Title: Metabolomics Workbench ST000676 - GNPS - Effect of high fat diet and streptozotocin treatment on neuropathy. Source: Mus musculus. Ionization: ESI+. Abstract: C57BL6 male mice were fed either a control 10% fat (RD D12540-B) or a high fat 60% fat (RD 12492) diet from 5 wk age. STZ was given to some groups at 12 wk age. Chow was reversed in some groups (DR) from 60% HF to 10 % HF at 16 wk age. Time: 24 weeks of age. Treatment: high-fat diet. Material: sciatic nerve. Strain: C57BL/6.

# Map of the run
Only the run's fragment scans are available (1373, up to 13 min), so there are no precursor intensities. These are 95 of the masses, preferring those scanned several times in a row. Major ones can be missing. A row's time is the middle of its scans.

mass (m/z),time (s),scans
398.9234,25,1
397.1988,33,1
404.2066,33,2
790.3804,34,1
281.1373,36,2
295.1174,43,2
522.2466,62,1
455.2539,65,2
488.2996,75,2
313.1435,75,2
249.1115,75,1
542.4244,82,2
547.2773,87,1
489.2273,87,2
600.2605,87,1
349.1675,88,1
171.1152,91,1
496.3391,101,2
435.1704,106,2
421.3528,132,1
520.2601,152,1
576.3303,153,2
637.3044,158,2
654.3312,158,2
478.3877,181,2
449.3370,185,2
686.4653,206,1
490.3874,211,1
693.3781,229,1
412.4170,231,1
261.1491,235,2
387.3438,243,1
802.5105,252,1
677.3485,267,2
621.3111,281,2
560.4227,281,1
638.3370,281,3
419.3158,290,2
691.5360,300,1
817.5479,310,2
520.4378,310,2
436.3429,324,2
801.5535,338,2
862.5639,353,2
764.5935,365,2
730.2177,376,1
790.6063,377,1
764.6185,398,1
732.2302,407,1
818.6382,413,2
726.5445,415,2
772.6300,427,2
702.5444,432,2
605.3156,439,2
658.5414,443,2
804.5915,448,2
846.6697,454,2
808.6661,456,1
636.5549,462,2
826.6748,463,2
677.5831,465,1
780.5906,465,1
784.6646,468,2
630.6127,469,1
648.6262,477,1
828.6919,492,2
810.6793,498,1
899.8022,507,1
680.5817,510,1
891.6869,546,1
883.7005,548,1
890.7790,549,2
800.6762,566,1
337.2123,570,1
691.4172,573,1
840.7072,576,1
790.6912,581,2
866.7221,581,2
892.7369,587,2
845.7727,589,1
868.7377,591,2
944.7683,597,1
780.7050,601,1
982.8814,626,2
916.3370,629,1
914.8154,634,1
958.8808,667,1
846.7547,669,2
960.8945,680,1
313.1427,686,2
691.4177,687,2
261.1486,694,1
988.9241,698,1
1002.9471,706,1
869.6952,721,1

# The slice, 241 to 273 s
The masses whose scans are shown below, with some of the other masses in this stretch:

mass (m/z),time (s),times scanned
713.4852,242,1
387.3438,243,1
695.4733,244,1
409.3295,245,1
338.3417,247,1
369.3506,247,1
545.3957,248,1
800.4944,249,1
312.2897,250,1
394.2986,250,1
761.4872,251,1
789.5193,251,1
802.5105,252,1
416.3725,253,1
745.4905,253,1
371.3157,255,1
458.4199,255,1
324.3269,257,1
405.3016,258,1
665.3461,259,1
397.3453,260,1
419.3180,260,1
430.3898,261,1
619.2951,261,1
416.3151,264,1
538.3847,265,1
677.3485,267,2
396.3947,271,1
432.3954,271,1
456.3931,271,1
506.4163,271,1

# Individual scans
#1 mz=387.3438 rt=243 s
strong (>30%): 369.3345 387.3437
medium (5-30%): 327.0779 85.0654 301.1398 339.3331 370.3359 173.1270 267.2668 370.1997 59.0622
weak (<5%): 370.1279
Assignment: C23H47O4+; most likely C23H46O4 as [M+H]+. No structure assigned. This scan alone may not settle the call.
Peak formulas, by exact mass: 85.0654 C5H9O+ | 267.2668 C18H35O+ | 369.3345 C23H45O3+ (loss of H2O) | 387.3437 C23H47O4+ (precursor)

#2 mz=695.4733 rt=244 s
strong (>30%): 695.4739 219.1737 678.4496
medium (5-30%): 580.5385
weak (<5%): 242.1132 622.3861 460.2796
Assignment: Best ion formula, uncertain: C40H63N4O6+.
Peak formulas, by exact mass: 219.1737 C15H23O+ | 242.1132 C10H16N3O4+ | 460.2796 C25H38N3O5+ | 622.3861 C36H52N3O6+ (loss of C4H11N) | 678.4496 C40H60N3O6+ (loss of NH3) | 695.4739 C40H63N4O6+ (precursor)

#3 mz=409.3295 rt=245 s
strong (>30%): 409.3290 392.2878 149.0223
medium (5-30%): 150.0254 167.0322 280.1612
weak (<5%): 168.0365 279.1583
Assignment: Best ion formula, uncertain: C23H46NaO4+. This ion alone may not settle the call.

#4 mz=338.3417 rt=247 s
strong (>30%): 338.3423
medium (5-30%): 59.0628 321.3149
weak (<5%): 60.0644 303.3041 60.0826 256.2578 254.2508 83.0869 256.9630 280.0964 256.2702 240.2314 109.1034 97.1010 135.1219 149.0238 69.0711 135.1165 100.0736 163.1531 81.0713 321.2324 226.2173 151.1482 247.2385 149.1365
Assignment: Ion formula C22H44NO+; adduct and structure open. This scan alone may not settle the call.

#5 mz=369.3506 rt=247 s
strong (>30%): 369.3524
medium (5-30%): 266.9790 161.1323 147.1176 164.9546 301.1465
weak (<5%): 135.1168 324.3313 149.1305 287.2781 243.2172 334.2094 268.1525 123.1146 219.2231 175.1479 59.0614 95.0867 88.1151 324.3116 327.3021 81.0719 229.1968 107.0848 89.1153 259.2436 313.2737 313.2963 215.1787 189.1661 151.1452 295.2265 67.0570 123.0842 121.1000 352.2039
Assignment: Best ion formula, uncertain: C27H45+.

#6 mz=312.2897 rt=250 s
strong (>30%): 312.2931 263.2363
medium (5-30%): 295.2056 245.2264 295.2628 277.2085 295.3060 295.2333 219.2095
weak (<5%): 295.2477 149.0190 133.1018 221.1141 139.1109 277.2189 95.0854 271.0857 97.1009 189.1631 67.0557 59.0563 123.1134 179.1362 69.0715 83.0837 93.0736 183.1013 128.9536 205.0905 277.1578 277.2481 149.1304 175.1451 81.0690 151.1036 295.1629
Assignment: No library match. No formula scored well. Losses from the precursor: NH3 to 295.2628. Fragments with one fitting formula: 97.1009 C7H13+, 95.0854 C7H11+, 81.0690 C6H9+.

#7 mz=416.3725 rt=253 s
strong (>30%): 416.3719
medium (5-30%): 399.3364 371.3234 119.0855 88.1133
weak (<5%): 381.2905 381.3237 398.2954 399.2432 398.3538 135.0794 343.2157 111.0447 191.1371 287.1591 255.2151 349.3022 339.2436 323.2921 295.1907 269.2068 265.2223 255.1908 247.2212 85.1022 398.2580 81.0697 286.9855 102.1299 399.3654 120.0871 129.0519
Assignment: Best ion formula, uncertain: C24H50NO4+. This scan alone may not settle the call.

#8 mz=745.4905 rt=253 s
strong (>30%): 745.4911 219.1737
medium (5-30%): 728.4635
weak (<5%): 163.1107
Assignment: Tentatively CC(C)(C)c1cc(Cn2c(=O)n(Cc3cc(C(C)(C)C)c(O)c(C(C)(C)C)c3)c(=O)n(Cc3cc(C(C)(C)C)c(O)c(C(C)(C)C)c3)c2=O)ccc1O (C44H61N3O6, [M+NH4]+). Class: Benzene and substituted derivatives.
Peak formulas, by exact mass: 163.1107 C11H15O+ | 219.1737 C15H23O+ | 728.4635 C44H62N3O6+ (loss of NH3) | 745.4911 C44H65N4O6+ (precursor)
Candidates for C44H61N3O6 [M+NH4]+, with the chance of each: CC(C)(C)c1cc(Cn2c(=O)n(Cc3cc(C(C)(C)C)c(O)c(C(C)(C)C)c3)c(=O)n(Cc3cc(C(C)(C)C)c(O)c(C(C)(C)C)c3)c2=O)ccc1O: 67% | none of these: 33%

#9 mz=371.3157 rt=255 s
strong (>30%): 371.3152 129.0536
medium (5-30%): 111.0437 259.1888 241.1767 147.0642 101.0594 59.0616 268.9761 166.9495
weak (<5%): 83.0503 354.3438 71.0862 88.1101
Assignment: Tentatively Di(2-ethylhexyl) adipate, CCCCC(CC)COC(=O)CCCCC(=O)OCC(CC)CCCC (C22H42O4, [M+H]+).
Peak formulas, by exact mass: 71.0862 C5H11+ | 101.0594 C5H9O2+ | 111.0437 C6H7O2+ | 129.0536 C6H9O3+ | 147.0642 C6H11O4+ | 259.1888 C14H27O4+ | 371.3152 C22H43O4+ (precursor)
Candidates for C22H42O4 [M+H]+, with the chance of each: Di(2-ethylhexyl) adipate, CCCCC(CC)COC(=O)CCCCC(=O)OCC(CC)CCCC: 57% | Dioctyl adipate, CCCCCCCCOC(=O)CCCCC(=O)OCCCCCCCC: 12% | bis(6-methylheptyl) hexanedioate, CC(C)CCCCCOC(=O)CCCCC(=O)OCCCCCC(C)C: 4% | none of these: 27%

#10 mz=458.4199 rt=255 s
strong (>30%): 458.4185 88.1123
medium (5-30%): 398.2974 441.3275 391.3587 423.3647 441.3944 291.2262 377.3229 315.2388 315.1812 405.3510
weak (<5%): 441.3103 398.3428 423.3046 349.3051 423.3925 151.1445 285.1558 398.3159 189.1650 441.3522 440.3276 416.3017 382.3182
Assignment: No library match. Ranked ion formulas (unconfirmed): C27H56NO4+, score 0.50. Losses from the precursor: NH3 to 441.3944. Fragments with one fitting formula: 88.1123 C5H14N+.

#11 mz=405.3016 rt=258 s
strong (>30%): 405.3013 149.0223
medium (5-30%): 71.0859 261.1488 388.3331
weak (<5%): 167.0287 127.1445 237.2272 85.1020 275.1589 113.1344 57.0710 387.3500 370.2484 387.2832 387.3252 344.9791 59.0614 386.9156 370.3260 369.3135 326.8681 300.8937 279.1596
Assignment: C25H41O4+; most likely C25H40O4 as [M+H]+. No structure assigned. This scan alone may not settle the call.
Peak formulas, by exact mass: 71.0859 C5H11+ | 85.1020 C6H13+ | 149.0223 C8H5O3+ | 261.1488 C16H21O3+ | 279.1596 C16H23O4+ | 405.3013 C25H41O4+ (precursor)
Candidates for C25H40O4 [M+H]+, with the chance of each: 2-O-(6-methylheptyl) 1-O-nonyl benzene-1,2-dicarboxylate, CCCCCCCCCOC(=O)c1ccccc1C(=O)OCCCCCC(C)C: 7% | CC(C)CCCCCCOC(=O)c1ccccc1C(=O)OCCCCCC(C)C: 6% | 2-O-nonyl 1-O-octyl benzene-1,2-dicarboxylate, CCCCCCCCCOC(=O)c1ccccc1C(=O)OCCCCCCCC: 3% | 2-(14-methylhexadecoxycarbonyl)benzoic acid, CCC(C)CCCCCCCCCCCCCOC(=O)c1ccccc1C(=O)O: 3% | none of these: 81%

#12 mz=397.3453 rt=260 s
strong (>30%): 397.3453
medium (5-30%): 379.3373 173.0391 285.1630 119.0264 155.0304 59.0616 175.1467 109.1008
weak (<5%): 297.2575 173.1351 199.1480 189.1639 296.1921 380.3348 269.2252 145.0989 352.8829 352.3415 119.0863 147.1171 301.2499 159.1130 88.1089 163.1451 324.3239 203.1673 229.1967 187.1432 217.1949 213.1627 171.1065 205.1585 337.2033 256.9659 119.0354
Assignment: Ion formula C28H45O+; adduct and structure open.

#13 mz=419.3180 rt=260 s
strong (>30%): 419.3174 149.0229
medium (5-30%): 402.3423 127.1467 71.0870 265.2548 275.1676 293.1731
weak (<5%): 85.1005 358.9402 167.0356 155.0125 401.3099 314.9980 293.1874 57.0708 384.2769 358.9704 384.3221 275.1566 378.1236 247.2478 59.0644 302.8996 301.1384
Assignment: C26H43O4+; most likely C26H42O4 as [M+H]+. No structure assigned. Class: Benzene and substituted derivatives.
Peak formulas, by exact mass: 57.0708 C4H9+ | 85.1005 C6H13+ | 127.1467 C9H19+ | 149.0229 C8H5O3+ | 293.1731 C17H25O4+ | 419.3174 C26H43O4+ (precursor)
Candidates for C26H42O4 [M+H]+, with the chance of each: Diisononyl phthalate, CC(C)CCCCCCOC(=O)c1ccccc1C(=O)OCCCCCCC(C)C: 12% | bis(4,5,5-trimethylhexyl) benzene-1,2-dicarboxylate, CC(CCCOC(=O)c1ccccc1C(=O)OCCCC(C)C(C)(C)C)C(C)(C)C: 4% | bis(4,6-dimethylheptan-2-yl) benzene-1,2-dicarboxylate, CC(C)CC(C)CC(C)OC(=O)c1ccccc1C(=O)OC(C)CC(C)CC(C)C: 4% | CCCC(C)(C)CCCOC(=O)c1ccccc1C(=O)OCCCC(C)CC(C)C: 3% | none of these: 77%

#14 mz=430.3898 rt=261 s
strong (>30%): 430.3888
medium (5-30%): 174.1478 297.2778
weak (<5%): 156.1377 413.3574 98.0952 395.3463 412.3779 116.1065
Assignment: C25H52NO4+; most likely C25H51NO4 as [M+H]+. No structure assigned. Class: Fatty Acyls.
Peak formulas, by exact mass: 98.0952 C6H12N+ | 116.1065 C6H14NO+ | 156.1377 C9H18NO+ | 174.1478 C9H20NO2+ | 297.2778 C19H37O2+ | 412.3779 C25H50NO3+ (loss of H2O) | 430.3888 C25H52NO4+ (precursor)
Candidates for C25H51NO4 [M+H]+, with the chance of each: CCCCCCCCCCCCCCCC(=O)OC(C)CN(CC(C)O)CC(C)O (in silico): 17% | none of these: 83%

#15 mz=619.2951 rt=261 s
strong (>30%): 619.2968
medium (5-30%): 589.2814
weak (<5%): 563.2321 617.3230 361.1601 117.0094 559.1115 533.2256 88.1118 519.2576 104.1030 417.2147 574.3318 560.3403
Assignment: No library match. No formula scored well. Losses from the precursor: CH2O to 589.2814, C4H8 to 563.2321. Fragments with one fitting formula: 88.1118 C5H14N+.

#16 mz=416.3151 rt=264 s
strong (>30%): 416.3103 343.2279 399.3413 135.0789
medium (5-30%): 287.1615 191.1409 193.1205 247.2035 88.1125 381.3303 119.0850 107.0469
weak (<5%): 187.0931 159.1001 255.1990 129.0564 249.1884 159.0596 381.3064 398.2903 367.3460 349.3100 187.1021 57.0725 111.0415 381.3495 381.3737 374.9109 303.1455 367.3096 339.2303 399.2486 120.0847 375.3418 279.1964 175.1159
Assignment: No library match. No formula scored well. Fragments with one fitting formula: 119.0850 C9H11+, 88.1125 C5H14N+.

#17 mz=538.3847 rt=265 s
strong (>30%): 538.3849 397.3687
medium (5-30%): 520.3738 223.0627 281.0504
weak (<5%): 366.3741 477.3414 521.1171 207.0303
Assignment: LPE 22:0, C27H56NO7P, [M+H]+; lysophosphatidylethanolamine by its class-specific fragments.
Peak formulas, by exact mass: 366.3741 C24H48NO+ | 397.3687 C25H49O3+ | 520.3738 C27H55NO6P+ (loss of H2O) | 538.3849 C27H57NO7P+ (precursor)

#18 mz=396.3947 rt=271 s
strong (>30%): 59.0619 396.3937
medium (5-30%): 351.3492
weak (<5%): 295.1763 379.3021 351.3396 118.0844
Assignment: Best ion formula, uncertain: C24H50N3O+. This ion alone may not settle the call. Much of the strong signal is not assigned to this ion.

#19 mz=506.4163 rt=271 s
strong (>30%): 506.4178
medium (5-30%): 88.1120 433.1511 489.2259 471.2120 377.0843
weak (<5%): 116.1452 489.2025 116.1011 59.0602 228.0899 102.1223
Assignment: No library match. No formula scored well. Fragments with one fitting formula: 88.1120 C5H14N+, 59.0602 C2H7N2+.

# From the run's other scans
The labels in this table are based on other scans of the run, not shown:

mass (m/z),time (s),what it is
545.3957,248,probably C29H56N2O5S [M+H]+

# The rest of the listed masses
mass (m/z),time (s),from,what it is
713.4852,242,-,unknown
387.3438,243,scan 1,probably C23H46O4 [M+H]+
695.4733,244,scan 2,tentatively C40H63N4O6+
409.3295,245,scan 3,tentatively C23H46NaO4+
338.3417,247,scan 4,probably C22H44NO+
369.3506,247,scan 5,tentatively C27H45+
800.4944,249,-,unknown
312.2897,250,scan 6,unknown
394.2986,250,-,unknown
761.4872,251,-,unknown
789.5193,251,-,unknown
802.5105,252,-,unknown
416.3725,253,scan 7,tentatively C24H50NO4+
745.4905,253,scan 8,"tentatively CC(C)(C)c1cc(Cn2c(=O)n(Cc3cc(C(C)(C)C)c(O)c(C(C)(C)C)c3)c(=O)n(Cc3cc(C(C)(C)C)c(O)c(C(C)(C)C)c3)c2=O)ccc1O, C44H61N3O6 [M+NH4]+, usually a lab contaminant"
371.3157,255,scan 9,"tentatively Di(2-ethylhexyl) adipate, C22H42O4 [M+H]+, usually a lab contaminant"
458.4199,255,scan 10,unknown
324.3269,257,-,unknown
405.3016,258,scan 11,probably C25H40O4 [M+H]+
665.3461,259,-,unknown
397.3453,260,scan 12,probably C28H45O+
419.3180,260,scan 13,probably C26H42O4 [M+H]+
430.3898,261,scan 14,probably C25H51NO4 [M+H]+
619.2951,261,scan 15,unknown
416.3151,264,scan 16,unknown
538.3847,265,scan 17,"LPE 22:0, C27H56NO7P [M+H]+"
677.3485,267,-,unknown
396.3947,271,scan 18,tentatively C24H50N3O+ (the spectrum may be mixed)
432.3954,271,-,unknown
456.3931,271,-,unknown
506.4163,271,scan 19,unknown